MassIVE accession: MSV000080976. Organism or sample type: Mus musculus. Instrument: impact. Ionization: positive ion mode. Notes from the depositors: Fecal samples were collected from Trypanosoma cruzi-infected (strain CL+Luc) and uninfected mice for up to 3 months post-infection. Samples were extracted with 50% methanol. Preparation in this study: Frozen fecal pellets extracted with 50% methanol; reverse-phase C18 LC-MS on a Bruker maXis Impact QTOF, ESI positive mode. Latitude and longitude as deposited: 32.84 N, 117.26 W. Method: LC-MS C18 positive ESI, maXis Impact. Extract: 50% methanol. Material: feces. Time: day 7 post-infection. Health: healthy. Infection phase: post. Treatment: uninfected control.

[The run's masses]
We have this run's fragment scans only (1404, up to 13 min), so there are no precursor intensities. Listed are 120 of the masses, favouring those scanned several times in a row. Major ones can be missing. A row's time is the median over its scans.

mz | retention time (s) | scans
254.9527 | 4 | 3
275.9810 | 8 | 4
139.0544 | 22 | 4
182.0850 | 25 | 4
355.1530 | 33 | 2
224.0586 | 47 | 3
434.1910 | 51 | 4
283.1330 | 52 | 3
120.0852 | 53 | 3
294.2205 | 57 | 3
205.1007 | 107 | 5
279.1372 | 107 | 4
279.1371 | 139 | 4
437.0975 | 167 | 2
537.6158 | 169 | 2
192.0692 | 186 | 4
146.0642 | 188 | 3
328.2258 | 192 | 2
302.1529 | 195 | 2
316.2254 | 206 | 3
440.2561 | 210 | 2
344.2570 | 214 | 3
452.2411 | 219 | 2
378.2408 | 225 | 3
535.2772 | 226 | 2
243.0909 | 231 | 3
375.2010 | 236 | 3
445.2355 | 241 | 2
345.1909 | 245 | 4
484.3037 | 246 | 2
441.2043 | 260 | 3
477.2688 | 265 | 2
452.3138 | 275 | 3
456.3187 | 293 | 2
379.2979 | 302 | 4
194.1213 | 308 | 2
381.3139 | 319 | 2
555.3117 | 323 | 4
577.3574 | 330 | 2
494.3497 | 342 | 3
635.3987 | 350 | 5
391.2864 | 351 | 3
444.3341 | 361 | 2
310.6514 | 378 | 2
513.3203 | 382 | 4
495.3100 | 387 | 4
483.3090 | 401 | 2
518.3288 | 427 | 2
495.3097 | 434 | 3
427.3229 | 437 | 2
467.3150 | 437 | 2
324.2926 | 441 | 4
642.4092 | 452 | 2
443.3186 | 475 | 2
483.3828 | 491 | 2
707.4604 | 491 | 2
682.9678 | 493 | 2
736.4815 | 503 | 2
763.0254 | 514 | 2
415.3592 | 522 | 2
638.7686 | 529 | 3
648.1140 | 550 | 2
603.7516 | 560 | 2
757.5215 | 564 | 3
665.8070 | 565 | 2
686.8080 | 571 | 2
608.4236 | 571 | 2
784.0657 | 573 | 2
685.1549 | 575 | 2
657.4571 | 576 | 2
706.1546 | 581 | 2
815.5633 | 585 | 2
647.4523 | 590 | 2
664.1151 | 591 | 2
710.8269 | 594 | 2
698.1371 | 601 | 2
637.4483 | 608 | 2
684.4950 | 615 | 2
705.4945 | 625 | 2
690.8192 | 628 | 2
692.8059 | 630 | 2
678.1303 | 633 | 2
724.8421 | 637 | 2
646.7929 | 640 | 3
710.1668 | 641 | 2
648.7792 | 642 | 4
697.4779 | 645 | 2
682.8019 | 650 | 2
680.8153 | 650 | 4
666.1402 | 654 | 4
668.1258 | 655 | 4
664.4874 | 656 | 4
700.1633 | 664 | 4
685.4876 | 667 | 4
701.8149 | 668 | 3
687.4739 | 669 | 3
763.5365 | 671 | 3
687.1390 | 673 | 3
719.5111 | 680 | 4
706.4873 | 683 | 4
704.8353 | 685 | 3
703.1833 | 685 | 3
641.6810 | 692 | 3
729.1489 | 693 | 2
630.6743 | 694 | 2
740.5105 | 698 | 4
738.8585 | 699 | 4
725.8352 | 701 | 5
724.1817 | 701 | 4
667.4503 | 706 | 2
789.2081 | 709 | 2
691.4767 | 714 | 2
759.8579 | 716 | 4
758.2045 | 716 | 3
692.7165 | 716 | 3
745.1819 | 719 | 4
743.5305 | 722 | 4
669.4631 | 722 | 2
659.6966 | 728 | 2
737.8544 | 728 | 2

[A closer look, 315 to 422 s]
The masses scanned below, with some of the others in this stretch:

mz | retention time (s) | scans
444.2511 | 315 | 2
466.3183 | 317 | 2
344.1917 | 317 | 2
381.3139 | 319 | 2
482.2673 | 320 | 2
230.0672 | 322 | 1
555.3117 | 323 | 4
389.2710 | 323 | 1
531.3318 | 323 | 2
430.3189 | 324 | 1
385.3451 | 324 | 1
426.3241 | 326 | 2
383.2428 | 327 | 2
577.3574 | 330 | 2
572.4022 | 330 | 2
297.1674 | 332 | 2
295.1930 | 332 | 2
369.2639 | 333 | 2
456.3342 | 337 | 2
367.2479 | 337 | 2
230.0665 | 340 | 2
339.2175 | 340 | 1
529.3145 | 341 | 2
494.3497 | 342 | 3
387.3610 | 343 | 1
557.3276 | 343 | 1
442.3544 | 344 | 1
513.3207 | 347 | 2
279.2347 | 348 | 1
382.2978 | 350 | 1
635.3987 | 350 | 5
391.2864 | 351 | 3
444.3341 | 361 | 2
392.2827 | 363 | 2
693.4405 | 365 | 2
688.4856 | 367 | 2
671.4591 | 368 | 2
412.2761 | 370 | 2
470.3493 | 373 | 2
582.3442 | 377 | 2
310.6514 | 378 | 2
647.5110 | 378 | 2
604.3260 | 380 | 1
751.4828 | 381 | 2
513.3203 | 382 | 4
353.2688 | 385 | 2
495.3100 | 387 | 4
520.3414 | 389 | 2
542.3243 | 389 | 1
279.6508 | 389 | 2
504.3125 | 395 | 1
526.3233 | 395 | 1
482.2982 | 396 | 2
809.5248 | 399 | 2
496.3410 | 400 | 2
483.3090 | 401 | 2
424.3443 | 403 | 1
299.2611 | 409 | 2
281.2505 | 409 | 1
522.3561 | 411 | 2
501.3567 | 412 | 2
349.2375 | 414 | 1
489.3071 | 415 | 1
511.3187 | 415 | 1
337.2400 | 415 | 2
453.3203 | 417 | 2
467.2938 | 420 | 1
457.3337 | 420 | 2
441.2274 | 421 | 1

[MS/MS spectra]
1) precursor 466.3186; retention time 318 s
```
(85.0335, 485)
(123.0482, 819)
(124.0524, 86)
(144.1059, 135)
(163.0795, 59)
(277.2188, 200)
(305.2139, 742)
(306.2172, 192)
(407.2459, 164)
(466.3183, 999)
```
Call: Mass differences fit C3H9N to 407.2459. Composition C26H44NO6+; not identified further.

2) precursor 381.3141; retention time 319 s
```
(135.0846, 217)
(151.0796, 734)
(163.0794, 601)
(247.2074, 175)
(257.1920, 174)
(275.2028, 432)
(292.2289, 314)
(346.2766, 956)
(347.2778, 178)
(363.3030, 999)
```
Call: Mass differences fit H2O to 363.3030, H2O + NH3 to 346.2766. Tentative composition C22H41N2O3+. A better scan would help confirm this. Some main peaks are unassigned, so the spectrum may be mixed.

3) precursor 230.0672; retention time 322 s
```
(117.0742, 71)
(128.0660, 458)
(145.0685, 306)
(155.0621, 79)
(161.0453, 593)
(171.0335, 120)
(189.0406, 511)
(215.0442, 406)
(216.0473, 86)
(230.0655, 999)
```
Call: Candidate ion formulas, none certain: C10H16NOS2+, score 0.64. Top candidate: [M+H]+ of C10H15NOS2.

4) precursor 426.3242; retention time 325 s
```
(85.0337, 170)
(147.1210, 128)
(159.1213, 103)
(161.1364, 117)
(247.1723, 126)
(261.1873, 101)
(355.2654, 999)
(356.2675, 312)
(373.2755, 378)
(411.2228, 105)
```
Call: Likely formula C24H40O5 ([M+NH4]+, ion C24H44NO5+). Estimated probability 0.84. Likely class: Steroids and steroid derivatives. A better scan would help confirm this.
Possible structures for C24H40O5 [M+NH4]+ (probability): Muricholic acid, CC(CCC(=O)O)C1CCC2C3C(O)C(O)C4CC(O)CCC4(C)C3CCC12C (0.25) | cholic acid, CC(CCC(=O)O)C1CCC2C3C(O)CC4CC(O)CCC4(C)C3CC(O)C12C (0.09) | 1,3,12-Trihydroxycholan-24-oic acid, CC(CCC(=O)O)C1CCC2C3CCC4CC(O)CC(O)C4(C)C3CC(O)C12C (0.06) | CC(CCC(=O)O)C1CC2C3C(O)CC4CC(O)CCC4(C)C3CC(O)C2(C)C1 (0.06) | CC(CCC(=O)O)C1CC(O)C2C3CCC4CC(O)CCC4(C)C3C(O)CC12C (0.05) | not listed (0.49)

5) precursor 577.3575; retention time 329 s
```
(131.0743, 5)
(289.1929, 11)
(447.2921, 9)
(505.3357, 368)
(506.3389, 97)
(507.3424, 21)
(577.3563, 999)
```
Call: Likely formula C27H54O11 ([M+Na]+, ion C27H54NaO11+). Estimated probability 0.87. Likely class: Organooxygen compounds. Another ion of the same compound would help confirm this.

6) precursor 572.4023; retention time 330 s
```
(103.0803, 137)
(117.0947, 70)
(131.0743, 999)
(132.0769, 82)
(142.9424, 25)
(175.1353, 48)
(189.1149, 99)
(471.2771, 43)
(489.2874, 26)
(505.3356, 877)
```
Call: Comes out with scan 5, and together they fit one molecule, C27H54O11, as [M+Na]+ there and [M+NH4]+ here. That would make the ion C27H58NO11+.

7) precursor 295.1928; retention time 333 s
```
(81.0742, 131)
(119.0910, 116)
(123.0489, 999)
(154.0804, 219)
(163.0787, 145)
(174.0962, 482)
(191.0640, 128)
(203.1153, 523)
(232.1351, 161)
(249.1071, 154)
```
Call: Unassigned.

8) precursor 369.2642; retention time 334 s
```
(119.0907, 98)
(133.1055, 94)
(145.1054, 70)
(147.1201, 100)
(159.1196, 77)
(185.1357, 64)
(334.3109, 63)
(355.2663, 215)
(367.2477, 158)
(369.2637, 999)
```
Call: Tentative composition C21H37O5+. Another ion of the same compound would help confirm this.

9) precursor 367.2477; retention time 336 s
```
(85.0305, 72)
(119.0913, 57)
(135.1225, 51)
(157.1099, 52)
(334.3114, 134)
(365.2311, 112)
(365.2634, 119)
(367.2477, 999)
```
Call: Tentative composition C19H36NaO5+. Another ion of the same compound would help confirm this.

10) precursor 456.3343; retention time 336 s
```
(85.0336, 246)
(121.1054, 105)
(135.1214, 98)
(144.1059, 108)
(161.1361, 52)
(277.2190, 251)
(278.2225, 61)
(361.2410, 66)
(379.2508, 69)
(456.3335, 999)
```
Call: Tentative composition C25H46NO6+.

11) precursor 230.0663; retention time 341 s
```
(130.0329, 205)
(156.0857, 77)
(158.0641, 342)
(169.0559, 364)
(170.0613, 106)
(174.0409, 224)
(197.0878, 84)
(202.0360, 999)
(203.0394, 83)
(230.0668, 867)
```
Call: Mass differences fit C2H4 to 202.0360. Tentative composition C13H12NOS+. A better scan would help confirm this.

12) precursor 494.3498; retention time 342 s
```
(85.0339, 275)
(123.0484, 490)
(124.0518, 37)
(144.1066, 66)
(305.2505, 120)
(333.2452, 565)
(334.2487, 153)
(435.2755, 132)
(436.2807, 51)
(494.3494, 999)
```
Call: Mass differences fit C3H9N to 435.2755. Tentative composition C28H48NO6+. A better scan would help confirm this.

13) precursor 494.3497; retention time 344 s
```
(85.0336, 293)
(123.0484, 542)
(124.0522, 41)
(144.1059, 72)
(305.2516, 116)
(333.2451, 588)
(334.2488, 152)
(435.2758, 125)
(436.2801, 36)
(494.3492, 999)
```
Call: Mass differences fit C3H9N to 435.2758. Tentative composition C28H48NO6+. A better scan would help confirm this.

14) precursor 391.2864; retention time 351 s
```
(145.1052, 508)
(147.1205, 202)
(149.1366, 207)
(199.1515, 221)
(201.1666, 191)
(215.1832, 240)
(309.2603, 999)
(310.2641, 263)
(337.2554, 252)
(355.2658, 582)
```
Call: Mass differences fit 2 H2O to 355.2658, 3 H2O to 337.2554. Composition C24H39O4+; not identified further. A better scan would help confirm this.

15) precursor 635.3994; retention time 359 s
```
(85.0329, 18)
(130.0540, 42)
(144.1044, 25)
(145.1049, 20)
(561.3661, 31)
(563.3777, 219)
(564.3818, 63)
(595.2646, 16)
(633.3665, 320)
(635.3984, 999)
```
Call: Tentative composition C30H60NaO12+. Another ion of the same compound would help confirm this.

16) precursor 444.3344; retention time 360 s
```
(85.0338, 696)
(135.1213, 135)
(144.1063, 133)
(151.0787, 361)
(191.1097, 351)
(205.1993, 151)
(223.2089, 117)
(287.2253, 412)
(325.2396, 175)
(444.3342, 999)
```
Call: Tentative composition C24H46NO6+. Some main peaks are unassigned, so the spectrum may be mixed.

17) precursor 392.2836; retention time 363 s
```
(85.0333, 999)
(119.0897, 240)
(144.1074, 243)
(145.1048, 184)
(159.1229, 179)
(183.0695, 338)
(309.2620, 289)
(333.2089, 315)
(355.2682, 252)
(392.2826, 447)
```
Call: Mass differences fit C3H9N to 333.2089. Tentative composition C23H38NO4+. Some main peaks are unassigned, so the spectrum may be mixed.

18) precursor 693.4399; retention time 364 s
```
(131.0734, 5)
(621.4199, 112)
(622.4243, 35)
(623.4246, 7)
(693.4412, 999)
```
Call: Likely formula C33H66O13 ([M+Na]+, ion C33H66NaO13+). Another ion of the same compound would help confirm this. Estimated probability 0.77.

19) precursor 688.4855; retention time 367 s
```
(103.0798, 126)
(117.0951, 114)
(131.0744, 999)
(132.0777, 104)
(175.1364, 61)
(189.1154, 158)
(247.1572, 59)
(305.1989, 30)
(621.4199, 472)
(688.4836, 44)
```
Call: Elutes with scan 18, and the two masses fit one molecule, C33H66O13, as [M+Na]+ there and [M+NH4]+ here. So this ion is probably C33H70NO13+.

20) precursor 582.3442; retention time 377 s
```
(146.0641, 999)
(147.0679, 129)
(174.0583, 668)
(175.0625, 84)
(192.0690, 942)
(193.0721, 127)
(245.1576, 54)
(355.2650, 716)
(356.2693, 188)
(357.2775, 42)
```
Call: Composition C34H48NO7+; not identified further. A better scan would help confirm this. Some main peaks are unassigned, so the spectrum may be mixed.

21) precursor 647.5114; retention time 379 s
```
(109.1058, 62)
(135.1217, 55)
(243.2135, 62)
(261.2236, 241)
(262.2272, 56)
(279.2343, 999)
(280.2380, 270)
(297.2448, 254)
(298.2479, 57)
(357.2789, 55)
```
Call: Tentative composition C36H71O9+. Estimated probability 0.57.

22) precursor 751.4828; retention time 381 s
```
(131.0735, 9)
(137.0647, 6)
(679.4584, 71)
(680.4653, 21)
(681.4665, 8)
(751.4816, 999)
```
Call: Tentative composition C36H72NaO14+. Another ion of the same compound would help confirm this.

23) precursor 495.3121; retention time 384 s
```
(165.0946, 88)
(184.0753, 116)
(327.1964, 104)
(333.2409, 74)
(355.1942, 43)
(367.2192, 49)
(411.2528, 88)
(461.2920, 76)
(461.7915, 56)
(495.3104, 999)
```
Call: No annotation.

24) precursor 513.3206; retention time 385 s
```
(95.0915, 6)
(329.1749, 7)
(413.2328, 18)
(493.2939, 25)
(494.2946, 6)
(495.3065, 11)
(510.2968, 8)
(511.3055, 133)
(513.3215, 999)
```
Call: Candidate ion formulas, none certain: C26H45N2O8+, score 0.47.

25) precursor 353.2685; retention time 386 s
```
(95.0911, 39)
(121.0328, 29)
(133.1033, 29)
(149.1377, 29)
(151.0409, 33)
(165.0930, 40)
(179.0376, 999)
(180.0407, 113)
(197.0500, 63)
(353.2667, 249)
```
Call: Tentative composition C21H37O4+. A better scan would help confirm this. Some main peaks are unassigned, so the spectrum may be mixed.

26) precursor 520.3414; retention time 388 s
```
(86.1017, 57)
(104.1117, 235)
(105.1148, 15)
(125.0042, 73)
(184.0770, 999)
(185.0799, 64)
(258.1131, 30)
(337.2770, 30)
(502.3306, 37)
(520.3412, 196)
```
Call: Likely formula C26H50NO7P ([M+H]+, ion C26H51NO7P+). Estimated probability 0.98. Likely class: Glycerophospholipids.

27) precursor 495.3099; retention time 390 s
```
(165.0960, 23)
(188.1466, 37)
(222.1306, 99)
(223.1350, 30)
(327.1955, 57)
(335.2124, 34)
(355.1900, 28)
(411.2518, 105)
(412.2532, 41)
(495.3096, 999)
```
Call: Not annotated.

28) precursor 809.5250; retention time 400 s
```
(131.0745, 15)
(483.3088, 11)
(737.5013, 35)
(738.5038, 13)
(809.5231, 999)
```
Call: Tentative composition C39H78NaO15+. Another ion of the same compound would help confirm this.

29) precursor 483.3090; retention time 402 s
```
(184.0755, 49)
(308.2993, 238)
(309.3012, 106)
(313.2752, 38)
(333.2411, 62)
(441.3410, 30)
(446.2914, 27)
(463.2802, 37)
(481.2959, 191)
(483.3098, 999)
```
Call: Tentative composition C28H44NaO5+. Another ion of the same compound would help confirm this.

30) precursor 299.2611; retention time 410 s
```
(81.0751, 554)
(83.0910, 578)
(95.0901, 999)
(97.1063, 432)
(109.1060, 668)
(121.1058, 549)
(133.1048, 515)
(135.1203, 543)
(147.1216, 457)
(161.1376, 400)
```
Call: Composition C18H35O3+; not identified further. A better scan would help confirm this. Some main peaks are unassigned, so the spectrum may be mixed.

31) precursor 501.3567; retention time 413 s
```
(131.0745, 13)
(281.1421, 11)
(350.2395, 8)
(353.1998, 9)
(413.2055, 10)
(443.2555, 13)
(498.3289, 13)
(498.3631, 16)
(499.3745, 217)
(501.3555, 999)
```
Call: Composition C29H50NaO5+; not identified further. Another ion of the same compound would help confirm this.

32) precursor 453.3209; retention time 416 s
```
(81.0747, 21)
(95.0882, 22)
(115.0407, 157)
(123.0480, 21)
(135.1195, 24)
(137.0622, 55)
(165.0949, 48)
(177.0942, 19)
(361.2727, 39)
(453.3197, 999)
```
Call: Composition C24H46NaO6+; not identified further. A better scan would help confirm this.

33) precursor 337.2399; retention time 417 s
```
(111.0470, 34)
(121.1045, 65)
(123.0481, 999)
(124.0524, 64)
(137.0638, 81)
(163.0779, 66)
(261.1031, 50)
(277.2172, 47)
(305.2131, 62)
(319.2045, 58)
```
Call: Tentative composition C20H33O4+. Some main peaks are unassigned, so the spectrum may be mixed.

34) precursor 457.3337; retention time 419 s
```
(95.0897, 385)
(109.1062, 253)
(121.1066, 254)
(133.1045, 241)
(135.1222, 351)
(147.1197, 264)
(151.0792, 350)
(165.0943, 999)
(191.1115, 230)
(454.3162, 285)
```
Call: Tentative composition C29H45O4+. A better scan would help confirm this. Some main peaks are unassigned, so the spectrum may be mixed.

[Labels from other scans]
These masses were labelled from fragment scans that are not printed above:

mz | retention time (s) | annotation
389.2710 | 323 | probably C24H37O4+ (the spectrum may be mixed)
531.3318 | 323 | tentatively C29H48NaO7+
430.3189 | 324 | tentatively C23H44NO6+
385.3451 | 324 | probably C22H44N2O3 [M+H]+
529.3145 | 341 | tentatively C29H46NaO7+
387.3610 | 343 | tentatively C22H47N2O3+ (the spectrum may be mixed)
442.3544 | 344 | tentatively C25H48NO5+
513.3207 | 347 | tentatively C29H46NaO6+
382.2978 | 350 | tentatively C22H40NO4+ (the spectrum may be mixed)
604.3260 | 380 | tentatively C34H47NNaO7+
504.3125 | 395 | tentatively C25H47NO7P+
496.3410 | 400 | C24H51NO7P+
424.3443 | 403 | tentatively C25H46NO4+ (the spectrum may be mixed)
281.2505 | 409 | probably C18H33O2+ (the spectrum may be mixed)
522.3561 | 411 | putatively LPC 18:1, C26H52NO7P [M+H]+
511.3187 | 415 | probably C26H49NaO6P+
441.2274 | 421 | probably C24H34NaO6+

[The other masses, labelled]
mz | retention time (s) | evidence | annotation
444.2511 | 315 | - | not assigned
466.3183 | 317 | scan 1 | probably C26H44NO6+
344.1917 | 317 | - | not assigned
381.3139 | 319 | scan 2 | tentatively C22H41N2O3+ (the spectrum may be mixed)
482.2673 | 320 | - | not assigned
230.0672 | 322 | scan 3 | not assigned
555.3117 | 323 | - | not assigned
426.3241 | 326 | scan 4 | probably C24H40O5 [M+NH4]+
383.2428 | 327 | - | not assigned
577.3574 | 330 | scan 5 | probably C27H54O11 [M+Na]+
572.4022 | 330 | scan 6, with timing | probably [M+NH4]+ of the molecule that gives 577.3574 (C27H54O11)
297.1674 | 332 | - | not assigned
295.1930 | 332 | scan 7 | not assigned
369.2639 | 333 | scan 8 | tentatively C21H37O5+
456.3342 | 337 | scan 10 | tentatively C25H46NO6+
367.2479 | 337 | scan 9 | tentatively C19H36NaO5+
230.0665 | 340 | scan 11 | tentatively C13H12NOS+
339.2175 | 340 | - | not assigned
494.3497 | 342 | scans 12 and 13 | tentatively C28H48NO6+
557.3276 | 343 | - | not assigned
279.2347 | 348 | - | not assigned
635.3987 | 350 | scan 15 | tentatively C30H60NaO12+
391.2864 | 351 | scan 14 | probably C24H39O4+
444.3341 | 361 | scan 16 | tentatively C24H46NO6+ (the spectrum may be mixed)
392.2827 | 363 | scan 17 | tentatively C23H38NO4+ (the spectrum may be mixed)
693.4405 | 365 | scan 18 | probably C33H66O13 [M+Na]+
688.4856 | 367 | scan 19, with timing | probably [M+NH4]+ of the molecule that gives 693.4405 (C33H66O13)
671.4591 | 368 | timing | probably [M+H]+ of the molecule that gives 693.4405 (C33H66O13)
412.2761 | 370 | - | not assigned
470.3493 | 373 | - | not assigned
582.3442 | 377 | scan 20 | probably C34H48NO7+ (the spectrum may be mixed)
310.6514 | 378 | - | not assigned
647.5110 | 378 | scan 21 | tentatively C36H71O9+
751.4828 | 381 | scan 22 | tentatively C36H72NaO14+
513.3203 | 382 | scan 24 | not assigned
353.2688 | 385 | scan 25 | tentatively C21H37O4+ (the spectrum may be mixed)
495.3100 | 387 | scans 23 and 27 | not assigned
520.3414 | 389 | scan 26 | probably C26H50NO7P [M+H]+
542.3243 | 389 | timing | probably [M+Na]+ of the molecule that gives 520.3414 (C26H50NO7P)
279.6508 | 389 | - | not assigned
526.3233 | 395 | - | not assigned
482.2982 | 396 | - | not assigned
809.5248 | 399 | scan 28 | tentatively C39H78NaO15+
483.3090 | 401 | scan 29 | tentatively C28H44NaO5+
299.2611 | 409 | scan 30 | probably C18H35O3+ (the spectrum may be mixed)
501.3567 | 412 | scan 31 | probably C29H50NaO5+
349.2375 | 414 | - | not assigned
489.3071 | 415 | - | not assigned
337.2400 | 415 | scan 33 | tentatively C20H33O4+ (the spectrum may be mixed)
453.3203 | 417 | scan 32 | probably C24H46NaO6+
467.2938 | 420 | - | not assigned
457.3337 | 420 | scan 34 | tentatively C29H45O4+ (the spectrum may be mixed)

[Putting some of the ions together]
- At 330 s, 2 masses probably come from one molecule, C27H54O11: 577.3574 [M+Na]+ and 572.4022 [M+NH4]+.
- At 365 s, 3 masses probably come from one molecule, C33H66O13: 693.4405 [M+Na]+, 671.4591 [M+H]+ and 688.4856 [M+NH4]+.
- At 389 s, 2 masses probably come from one molecule, C26H50NO7P: 520.3414 [M+H]+ and 542.3243 [M+Na]+.